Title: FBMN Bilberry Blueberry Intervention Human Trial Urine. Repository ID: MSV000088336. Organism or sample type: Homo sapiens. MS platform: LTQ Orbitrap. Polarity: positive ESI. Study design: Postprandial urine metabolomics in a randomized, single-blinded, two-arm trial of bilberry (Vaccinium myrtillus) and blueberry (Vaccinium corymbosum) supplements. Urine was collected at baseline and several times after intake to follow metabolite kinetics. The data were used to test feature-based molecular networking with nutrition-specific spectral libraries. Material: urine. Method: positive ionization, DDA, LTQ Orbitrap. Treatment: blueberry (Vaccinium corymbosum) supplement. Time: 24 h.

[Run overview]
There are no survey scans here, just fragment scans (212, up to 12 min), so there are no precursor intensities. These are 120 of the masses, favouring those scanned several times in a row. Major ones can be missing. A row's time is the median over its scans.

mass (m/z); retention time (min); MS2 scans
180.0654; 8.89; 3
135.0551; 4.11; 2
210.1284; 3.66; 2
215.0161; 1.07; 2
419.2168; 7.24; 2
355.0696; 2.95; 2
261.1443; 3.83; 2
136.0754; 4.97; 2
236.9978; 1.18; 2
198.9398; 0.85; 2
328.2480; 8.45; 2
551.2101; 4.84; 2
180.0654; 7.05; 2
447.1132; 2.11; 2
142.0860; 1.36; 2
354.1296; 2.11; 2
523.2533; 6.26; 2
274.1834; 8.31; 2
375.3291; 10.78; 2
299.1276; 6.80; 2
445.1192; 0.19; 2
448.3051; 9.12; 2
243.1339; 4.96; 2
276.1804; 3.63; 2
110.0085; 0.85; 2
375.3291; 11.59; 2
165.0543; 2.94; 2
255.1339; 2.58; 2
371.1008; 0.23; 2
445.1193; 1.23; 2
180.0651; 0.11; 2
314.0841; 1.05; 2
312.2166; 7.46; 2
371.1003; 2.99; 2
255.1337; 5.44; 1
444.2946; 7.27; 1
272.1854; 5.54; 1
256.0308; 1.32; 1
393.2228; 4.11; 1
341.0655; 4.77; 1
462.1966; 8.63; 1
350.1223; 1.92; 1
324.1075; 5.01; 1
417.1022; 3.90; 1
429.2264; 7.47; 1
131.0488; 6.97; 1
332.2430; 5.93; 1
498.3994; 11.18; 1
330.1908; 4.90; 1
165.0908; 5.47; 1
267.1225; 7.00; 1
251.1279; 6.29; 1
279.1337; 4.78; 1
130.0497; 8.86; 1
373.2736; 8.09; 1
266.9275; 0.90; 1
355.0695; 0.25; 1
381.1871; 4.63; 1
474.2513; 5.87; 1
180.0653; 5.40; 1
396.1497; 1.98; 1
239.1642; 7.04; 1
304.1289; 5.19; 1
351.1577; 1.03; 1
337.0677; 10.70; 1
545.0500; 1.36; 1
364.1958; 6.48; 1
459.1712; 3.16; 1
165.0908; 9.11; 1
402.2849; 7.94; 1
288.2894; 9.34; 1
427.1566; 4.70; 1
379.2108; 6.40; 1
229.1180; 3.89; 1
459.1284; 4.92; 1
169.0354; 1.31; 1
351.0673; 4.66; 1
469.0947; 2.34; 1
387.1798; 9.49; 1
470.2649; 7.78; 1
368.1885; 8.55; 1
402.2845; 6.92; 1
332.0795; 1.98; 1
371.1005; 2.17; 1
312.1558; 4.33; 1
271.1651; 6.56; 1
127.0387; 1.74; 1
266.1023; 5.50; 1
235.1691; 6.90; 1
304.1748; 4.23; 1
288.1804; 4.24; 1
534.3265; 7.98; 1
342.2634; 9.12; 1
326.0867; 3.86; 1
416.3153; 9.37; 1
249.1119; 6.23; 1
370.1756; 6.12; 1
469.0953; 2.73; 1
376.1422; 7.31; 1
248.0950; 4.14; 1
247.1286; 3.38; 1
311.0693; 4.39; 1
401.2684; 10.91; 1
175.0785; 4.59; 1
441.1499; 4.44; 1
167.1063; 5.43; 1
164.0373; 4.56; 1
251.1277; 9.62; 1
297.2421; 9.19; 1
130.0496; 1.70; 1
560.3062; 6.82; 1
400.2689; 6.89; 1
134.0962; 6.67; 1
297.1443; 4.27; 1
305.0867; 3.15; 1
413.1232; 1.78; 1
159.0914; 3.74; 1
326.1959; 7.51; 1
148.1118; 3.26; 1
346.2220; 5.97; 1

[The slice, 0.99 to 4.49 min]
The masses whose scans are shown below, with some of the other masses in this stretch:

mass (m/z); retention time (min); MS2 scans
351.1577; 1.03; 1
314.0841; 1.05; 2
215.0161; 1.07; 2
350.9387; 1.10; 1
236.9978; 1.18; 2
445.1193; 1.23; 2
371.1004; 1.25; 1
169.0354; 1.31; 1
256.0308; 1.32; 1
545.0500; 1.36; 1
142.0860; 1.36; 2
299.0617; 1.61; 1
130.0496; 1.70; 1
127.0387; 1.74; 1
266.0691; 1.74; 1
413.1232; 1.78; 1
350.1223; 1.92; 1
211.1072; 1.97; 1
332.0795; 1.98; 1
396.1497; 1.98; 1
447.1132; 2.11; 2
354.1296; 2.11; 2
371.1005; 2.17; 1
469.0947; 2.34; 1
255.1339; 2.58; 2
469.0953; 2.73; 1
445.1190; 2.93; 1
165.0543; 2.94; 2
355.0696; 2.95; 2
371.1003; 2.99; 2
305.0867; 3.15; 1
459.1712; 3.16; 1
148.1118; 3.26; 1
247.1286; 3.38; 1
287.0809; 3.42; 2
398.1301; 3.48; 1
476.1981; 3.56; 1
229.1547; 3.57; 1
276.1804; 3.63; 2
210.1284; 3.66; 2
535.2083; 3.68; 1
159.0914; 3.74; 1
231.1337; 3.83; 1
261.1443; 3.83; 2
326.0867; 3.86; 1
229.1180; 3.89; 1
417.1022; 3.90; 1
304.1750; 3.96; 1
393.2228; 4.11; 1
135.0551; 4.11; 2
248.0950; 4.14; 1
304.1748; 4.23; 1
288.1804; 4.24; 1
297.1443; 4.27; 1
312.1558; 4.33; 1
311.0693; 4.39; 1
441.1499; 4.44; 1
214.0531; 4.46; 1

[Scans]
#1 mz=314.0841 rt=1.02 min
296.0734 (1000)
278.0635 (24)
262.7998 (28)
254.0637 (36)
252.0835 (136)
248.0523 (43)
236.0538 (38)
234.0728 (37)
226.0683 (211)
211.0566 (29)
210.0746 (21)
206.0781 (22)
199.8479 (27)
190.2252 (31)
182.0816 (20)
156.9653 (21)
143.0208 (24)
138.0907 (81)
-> Ion formula C11H17NNaO8+; adduct and structure open. Confidence 0.98.
Peaks: 296.0734 C11H15NNaO7+ | 252.0835 C10H15NNaO5+ | 226.0683 C8H13NNaO5+ | 138.0907 C8H12NO+

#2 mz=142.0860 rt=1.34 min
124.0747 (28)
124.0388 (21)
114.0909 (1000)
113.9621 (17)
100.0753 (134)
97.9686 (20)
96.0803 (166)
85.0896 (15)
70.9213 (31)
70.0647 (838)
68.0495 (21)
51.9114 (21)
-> Ion formula C7H12NO2+; adduct and structure open. Confidence 1.00.
Peaks: 114.0909 C6H12NO+ | 100.0753 C5H10NO+ | 96.0803 C6H10N+ | 70.0647 C4H8N+

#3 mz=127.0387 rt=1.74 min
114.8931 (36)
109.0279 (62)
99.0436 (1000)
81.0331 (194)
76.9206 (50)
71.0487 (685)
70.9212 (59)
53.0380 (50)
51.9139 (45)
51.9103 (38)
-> Ion formula C6H7O3+; adduct and structure open. Confidence 1.00.
Peaks: 109.0279 C6H5O2+ | 99.0436 C5H7O2+ | 81.0331 C5H5O+ | 71.0487 C4H7O+ | 53.0380 C4H5+

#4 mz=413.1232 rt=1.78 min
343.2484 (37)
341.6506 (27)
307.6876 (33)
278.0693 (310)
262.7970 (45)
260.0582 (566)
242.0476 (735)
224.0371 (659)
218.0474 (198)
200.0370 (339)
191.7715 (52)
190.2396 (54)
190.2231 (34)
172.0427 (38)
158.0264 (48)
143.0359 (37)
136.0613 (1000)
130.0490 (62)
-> Likely formula C15H20N6O6S ([M+H]+, ion C15H21N6O6S+). Confidence 0.97. Class: 5'-deoxyribonucleosides.
Structure candidates for C15H20N6O6S [M+H]+, most likely first: CC(=O)NC(CSCC1OC(n2cnc3c(N)ncnc32)C(O)C1O)C(=O)O (in silico) 19% | none of these 81%
Peaks: 260.0582 C10H14NO5S+ | 242.0476 C10H12NO4S+ | 224.0371 C10H10NO3S+ | 218.0474 C8H12NO4S+ | 200.0370 C8H10NO3S+ | 158.0264 C6H8NO2S+ | 136.0613 C5H6N5+ | 130.0490 C5H8NO3+

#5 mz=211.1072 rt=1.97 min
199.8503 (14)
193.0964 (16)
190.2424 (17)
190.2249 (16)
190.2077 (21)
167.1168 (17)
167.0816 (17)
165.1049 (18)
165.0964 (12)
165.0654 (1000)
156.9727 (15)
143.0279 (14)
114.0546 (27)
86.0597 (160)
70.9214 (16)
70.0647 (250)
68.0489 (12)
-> Likely formula C10H14N2O3 ([M+H]+, ion C10H15N2O3+). Confidence 0.92.
Structure candidates for C10H14N2O3 [M+H]+, most likely first: Cyclic-Pro-hyp, O=C1C2CC(O)CN2C(=O)C2CCCN12 37% | C=CCC1C(=O)N2CCCC2C(=O)N1O 5% | none of these 58%
Peaks: 165.0654 C8H9N2O2+ | 86.0597 C4H8NO+ | 70.0647 C4H8N+

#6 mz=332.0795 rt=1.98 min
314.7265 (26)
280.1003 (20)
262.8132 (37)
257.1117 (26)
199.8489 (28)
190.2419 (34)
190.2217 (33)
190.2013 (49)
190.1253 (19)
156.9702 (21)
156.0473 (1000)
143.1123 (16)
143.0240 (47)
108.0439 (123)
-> Ion formula probably C13H18NO7S+. Confidence 0.81.
Peaks: 156.0473 C7H10NOS+ | 108.0439 C6H6NO+

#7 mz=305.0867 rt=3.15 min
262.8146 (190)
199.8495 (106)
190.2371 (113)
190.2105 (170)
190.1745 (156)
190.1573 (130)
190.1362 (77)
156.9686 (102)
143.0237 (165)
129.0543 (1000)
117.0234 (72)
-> Ion formula probably C12H17O9+. This ion alone may not settle the call. Some main peaks are unassigned, so the spectrum may be mixed.

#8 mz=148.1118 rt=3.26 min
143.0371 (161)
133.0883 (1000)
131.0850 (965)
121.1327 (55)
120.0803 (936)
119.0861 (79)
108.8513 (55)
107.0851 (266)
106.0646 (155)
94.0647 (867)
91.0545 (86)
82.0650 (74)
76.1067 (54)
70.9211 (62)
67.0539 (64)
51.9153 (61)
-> Ion formula C10H14N+; adduct and structure open. Confidence 1.00.
Peaks: 131.0850 C10H11+ | 120.0803 C8H10N+ | 119.0861 C9H11+ | 107.0851 C8H11+ | 106.0646 C7H8N+ | 94.0647 C6H8N+ | 91.0545 C7H7+ | 82.0650 C5H8N+ | 67.0539 C5H7+

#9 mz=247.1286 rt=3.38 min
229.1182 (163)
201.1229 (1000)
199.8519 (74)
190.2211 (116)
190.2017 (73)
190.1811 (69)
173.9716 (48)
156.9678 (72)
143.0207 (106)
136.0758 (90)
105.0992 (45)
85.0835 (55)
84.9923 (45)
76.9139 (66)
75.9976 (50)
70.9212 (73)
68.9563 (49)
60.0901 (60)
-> Likely formula C10H18N2O5 ([M+H]+, ion C10H19N2O5+). Confidence 0.72. Class: Carboxylic acids and derivatives.
Peaks: 229.1182 C10H17N2O4+ | 201.1229 C9H17N2O3+ | 136.0758 C8H10NO+ | 84.9923 C3HO3+

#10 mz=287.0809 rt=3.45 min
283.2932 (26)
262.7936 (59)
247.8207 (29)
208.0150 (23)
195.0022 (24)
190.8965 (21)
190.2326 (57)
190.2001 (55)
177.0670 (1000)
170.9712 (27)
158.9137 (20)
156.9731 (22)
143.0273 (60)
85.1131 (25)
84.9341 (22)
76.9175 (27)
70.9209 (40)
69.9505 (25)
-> Ion formula probably C9H21O6P2+. This scan alone may not settle the call. Confidence 0.72.
Structure candidates for C9H20O6P2 [M+H]+, most likely first: CCC1(COP(C)(=O)OC)COP(C)(=O)OC1 24% | none of these 76%
Peaks: 177.0670 C7H14O3P+

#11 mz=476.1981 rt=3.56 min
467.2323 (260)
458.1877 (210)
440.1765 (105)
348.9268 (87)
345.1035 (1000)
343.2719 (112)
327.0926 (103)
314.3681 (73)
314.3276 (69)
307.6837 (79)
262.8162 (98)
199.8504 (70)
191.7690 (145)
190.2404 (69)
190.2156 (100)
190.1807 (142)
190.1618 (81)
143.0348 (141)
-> Precursor loses H2O to 458.1877, 2 H2O to 440.1765.

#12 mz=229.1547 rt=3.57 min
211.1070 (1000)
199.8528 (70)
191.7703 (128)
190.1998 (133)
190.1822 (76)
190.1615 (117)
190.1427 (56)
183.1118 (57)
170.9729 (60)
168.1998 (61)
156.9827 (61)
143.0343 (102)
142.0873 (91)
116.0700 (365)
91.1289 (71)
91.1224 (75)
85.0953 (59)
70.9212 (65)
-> Ion formula probably C11H21N2O3+. This scan alone may not settle the call. Some main peaks are unassigned, so the spectrum may be mixed.

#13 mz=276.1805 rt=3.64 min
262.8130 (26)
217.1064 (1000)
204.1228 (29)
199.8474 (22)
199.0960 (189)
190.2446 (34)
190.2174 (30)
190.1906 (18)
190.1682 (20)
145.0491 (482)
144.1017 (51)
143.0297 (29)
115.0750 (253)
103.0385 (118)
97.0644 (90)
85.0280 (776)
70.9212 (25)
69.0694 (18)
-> Fragments are those of a acylcarnitine. Mass fits CAR 6:0;O, C13H25NO5, as [M+H]+.
Peaks: 217.1064 C10H17O5+ | 199.0960 C10H15O4+ | 145.0491 C6H9O4+ | 144.1017 C7H14NO2+ | 115.0750 C6H11O2+ | 103.0385 C4H7O3+ | 97.0644 C6H9O+ | 85.0280 C4H5O2+

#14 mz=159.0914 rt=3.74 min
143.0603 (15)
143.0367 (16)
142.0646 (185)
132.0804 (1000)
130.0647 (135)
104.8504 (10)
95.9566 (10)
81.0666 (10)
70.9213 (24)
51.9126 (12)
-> Likely formula C10H10N2 ([M+H]+, ion C10H11N2+). Confidence 0.80.
Structure candidates for C10H10N2 [M+H]+, most likely first: 1,2,3,4-tetrahydropyrrolo[2,3-b]indole, c1ccc2c3c([nH]c2c1)NCC3 15% | none of these 85%
Peaks: 142.0646 C10H8N+ | 132.0804 C9H10N+ | 130.0647 C9H8N+

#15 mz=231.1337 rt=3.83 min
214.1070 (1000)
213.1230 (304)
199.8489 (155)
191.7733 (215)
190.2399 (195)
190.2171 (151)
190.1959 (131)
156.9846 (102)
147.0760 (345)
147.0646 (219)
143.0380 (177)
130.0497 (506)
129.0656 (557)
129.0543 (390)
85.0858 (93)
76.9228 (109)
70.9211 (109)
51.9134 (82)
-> Likely formula C10H18N2O4 ([M+H]+, ion C10H19N2O4+). Confidence 0.91. Class: Carboxylic acids and derivatives.
Peaks: 214.1070 C10H16NO4+ | 213.1230 C10H17N2O3+ | 147.0760 C5H11N2O3+ | 147.0646 C6H11O4+ | 130.0497 C5H8NO3+ | 129.0656 C5H9N2O2+ | 129.0543 C6H9O3+

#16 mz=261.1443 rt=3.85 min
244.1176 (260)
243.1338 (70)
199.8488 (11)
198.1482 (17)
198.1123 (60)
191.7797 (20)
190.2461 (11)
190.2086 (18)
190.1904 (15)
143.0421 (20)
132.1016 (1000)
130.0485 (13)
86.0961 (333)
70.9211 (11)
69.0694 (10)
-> Level 3: C11H20N2O5 | [M+H]+ | gamma-Glutamylleucine or isomer | NC(CCC(=O)NC(CC(C)C)C(=O)O)C(=O)O.
Peaks: 244.1176 C11H18NO5+ | 243.1338 C11H19N2O4+ | 198.1123 C10H16NO3+ | 132.1016 C6H14NO2+ | 86.0961 C5H12N+

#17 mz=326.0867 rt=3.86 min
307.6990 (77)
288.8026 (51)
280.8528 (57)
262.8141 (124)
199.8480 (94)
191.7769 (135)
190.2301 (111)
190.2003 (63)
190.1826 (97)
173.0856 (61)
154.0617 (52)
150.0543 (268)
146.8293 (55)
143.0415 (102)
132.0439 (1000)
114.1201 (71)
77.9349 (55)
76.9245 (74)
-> Ion formula probably C14H16NO8+. Confidence 0.81.
Structure candidates for C14H15NO8 [M+H]+, most likely first: Dihyroxy-1H-indole glucuronide I, O=C(O)C1OC(Oc2cc3[nH]ccc3cc2O)C(O)C(O)C1O 12% | none of these 88%
Peaks: 150.0543 C8H8NO2+ | 132.0439 C8H6NO+

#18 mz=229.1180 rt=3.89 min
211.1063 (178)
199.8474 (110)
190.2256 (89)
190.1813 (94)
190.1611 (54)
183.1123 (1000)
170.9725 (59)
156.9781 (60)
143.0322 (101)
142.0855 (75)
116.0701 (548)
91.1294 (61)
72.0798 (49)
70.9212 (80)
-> Likely formula C10H16N2O4 ([M+H]+, ion C10H17N2O4+). Confidence 0.87. Class: Carboxylic acids and derivatives.
Structure candidates for C10H16N2O4 [M+H]+, most likely first: Pyroglutamylvaline, CC(C)C(NC(=O)C1CCC(=O)N1)C(=O)O 29% | 3-(3,6-dioxo-5-propan-2-ylpiperazin-2-yl)propanoic acid, CC(C)C1NC(=O)C(CCC(=O)O)NC1=O 11% | none of these 60%
Peaks: 211.1063 C10H15N2O3+ | 183.1123 C9H15N2O2+ | 142.0855 C7H12NO2+ | 116.0701 C5H10NO2+ | 72.0798 C4H10N+

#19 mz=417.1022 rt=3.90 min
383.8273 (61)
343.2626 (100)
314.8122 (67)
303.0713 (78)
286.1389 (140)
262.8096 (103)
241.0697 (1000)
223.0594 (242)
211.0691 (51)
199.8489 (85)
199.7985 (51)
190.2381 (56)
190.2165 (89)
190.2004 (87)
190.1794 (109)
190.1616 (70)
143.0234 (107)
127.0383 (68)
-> Ion formula probably C17H21O12+. Confidence 0.81.
Peaks: 303.0713 C12H15O9+ | 241.0697 C11H13O6+ | 223.0594 C11H11O5+ | 127.0383 C6H7O3+

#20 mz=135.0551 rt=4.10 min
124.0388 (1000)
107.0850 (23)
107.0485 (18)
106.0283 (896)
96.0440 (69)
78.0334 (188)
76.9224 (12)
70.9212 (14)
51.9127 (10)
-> Likely formula C7H6N2O ([M+H]+, ion C7H7N2O+). This scan alone may not settle the call. Confidence 0.72.
Peaks: 106.0283 C6H4NO+ | 96.0440 C5H6NO+ | 78.0334 C5H4N+

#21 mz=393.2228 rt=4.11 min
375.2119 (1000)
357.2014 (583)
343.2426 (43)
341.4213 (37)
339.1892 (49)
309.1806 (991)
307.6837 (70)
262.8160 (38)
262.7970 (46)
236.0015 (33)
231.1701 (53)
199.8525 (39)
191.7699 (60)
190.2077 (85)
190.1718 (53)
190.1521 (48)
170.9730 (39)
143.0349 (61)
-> Likely formula C17H32N2O8 ([M+H]+, ion C17H33N2O8+). Confidence 0.91.
Peaks: 375.2119 C17H31N2O7+ | 357.2014 C17H29N2O6+ | 309.1806 C16H25N2O4+ | 231.1701 C11H23N2O3+

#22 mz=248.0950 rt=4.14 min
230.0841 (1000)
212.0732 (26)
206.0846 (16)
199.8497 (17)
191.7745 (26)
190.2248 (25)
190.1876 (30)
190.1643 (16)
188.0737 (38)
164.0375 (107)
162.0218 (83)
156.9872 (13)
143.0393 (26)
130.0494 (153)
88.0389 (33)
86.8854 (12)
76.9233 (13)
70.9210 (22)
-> Likely formula C10H17NO4S ([M+H]+, ion C10H18NO4S+). Confidence 0.83.
Structure candidates for C10H17NO4S [M+H]+, most likely first: CCCC1=NC2C(OC(CO)C(O)C2O)S1 12% | 1-(1,1-dioxothiolan-3-yl)piperidine-4-carboxylic acid, O=C(O)C1CCN(C2CCS(=O)(=O)C2)CC1 4% | none of these 84%
Peaks: 230.0841 C10H16NO3S+ | 164.0375 C5H10NO3S+ | 162.0218 C5H8NO3S+ | 130.0494 C5H8NO3+

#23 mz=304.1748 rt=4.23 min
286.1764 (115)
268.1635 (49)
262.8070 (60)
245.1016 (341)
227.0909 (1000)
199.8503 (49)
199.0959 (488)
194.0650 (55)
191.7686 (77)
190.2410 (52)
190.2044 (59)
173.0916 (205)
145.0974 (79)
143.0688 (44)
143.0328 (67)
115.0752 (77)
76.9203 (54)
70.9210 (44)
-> Ion formula probably C14H26NO6+. Confidence 0.72.
Peaks: 245.1016 C11H17O6+ | 227.0909 C11H15O5+ | 199.0959 C10H15O4+ | 194.0650 C6H12NO6+ | 115.0752 C6H11O2+

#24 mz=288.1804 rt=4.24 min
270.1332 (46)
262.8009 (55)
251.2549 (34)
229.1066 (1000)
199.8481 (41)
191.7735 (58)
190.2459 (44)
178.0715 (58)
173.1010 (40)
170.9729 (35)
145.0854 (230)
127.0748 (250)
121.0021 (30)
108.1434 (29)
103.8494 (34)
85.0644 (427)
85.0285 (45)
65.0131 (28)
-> Ion formula C14H26NO5+; adduct and structure open. This scan alone may not settle the call. Confidence 0.93.
Peaks: 229.1066 C11H17O5+ | 178.0715 C6H12NO5+ | 145.0854 C7H13O3+ | 127.0748 C7H11O2+ | 85.0644 C5H9O+ | 85.0285 C4H5O2+

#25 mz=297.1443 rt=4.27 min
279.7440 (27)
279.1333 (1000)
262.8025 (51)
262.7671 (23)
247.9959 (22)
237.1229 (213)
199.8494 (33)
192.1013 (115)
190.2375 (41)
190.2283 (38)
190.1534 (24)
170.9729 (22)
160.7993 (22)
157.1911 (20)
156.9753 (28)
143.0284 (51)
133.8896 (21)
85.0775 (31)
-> Likely formula C14H20N2O5 ([M+H]+, ion C14H21N2O5+). Confidence 0.81.
Peaks: 279.1333 C14H19N2O4+ | 237.1229 C12H17N2O3+ | 192.1013 C11H14NO2+

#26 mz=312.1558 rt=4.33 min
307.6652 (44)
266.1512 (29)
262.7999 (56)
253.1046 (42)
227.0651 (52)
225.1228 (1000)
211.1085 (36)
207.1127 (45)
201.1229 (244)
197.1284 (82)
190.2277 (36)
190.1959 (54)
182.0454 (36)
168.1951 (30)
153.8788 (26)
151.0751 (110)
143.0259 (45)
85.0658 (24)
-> Tentative formulas, best first: C14H22N3O5+, score 0.31.

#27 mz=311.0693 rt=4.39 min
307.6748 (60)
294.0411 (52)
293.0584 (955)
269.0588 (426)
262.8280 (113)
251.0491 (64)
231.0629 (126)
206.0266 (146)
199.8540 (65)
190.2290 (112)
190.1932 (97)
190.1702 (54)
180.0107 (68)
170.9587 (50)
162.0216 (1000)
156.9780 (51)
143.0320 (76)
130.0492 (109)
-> Likely formula C13H14N2O5S ([M+H]+, ion C13H15N2O5S+). Confidence 0.89. Class: Carboxylic acids and derivatives.
Peaks: 293.0584 C13H13N2O4S+ | 269.0588 C11H13N2O4S+ | 206.0266 C10H8NO2S+ | 180.0107 C8H6NO2S+ | 162.0216 C5H8NO3S+ | 130.0492 C5H8NO3+

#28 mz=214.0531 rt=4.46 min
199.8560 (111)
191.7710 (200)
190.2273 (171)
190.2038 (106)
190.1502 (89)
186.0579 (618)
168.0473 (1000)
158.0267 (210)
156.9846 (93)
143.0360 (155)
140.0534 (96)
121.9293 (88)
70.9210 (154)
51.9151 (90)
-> Likely formula C9H11NO3S ([M+H]+, ion C9H12NO3S+). Confidence 0.95.
Peaks: 186.0579 C8H12NO2S+ | 168.0473 C8H10NOS+ | 158.0267 C6H8NO2S+ | 140.0534 C7H10NS+

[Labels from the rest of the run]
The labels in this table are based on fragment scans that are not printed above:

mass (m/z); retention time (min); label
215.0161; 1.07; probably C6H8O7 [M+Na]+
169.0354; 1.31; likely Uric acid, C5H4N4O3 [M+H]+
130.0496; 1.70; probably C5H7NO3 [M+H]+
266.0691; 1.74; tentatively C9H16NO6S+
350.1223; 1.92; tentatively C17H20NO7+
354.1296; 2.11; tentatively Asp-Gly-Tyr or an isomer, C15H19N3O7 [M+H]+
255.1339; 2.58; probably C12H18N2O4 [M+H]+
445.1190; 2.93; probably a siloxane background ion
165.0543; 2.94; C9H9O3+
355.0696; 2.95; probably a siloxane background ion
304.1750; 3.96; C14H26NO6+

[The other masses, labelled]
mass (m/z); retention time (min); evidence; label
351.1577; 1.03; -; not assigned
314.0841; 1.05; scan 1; C11H17NNaO8+
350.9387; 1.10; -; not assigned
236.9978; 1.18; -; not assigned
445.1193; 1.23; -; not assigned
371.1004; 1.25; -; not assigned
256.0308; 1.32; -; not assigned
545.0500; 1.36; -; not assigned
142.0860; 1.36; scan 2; C7H12NO2+
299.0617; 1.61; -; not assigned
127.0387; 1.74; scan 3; C6H7O3+
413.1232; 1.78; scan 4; probably C15H20N6O6S [M+H]+
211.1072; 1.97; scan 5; probably C10H14N2O3 [M+H]+
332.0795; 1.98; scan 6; tentatively C13H18NO7S+
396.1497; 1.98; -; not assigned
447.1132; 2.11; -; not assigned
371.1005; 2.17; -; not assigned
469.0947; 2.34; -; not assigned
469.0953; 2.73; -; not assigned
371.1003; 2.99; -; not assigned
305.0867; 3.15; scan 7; tentatively C12H17O9+ (the spectrum may be mixed)
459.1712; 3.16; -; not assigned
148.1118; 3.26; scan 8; C10H14N+
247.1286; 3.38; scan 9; probably C10H18N2O5 [M+H]+
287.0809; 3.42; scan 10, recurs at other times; tentatively C9H21O6P2+ (perhaps background, or a peak's tail)
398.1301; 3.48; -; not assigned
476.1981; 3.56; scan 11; not assigned
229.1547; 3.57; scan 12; tentatively C11H21N2O3+ (the spectrum may be mixed)
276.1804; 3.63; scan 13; CAR 6:0;O, C13H25NO5 [M+H]+
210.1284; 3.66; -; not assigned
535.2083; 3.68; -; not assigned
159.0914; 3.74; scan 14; probably C10H10N2 [M+H]+
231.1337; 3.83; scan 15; probably C10H18N2O4 [M+H]+
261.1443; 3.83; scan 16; tentatively gamma-Glutamylleucine or an isomer, C11H20N2O5 [M+H]+
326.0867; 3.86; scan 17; tentatively C14H16NO8+
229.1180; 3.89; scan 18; probably C10H16N2O4 [M+H]+
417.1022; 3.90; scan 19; tentatively C17H21O12+
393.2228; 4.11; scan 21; probably C17H32N2O8 [M+H]+
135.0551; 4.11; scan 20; probably C7H6N2O [M+H]+
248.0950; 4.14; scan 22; probably C10H17NO4S [M+H]+
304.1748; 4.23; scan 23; tentatively C14H26NO6+
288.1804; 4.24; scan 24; probably C14H26NO5+
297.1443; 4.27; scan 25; probably C14H20N2O5 [M+H]+
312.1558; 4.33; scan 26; not assigned
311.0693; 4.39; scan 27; probably C13H14N2O5S [M+H]+
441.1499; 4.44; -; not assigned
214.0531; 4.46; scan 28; probably C9H11NO3S [M+H]+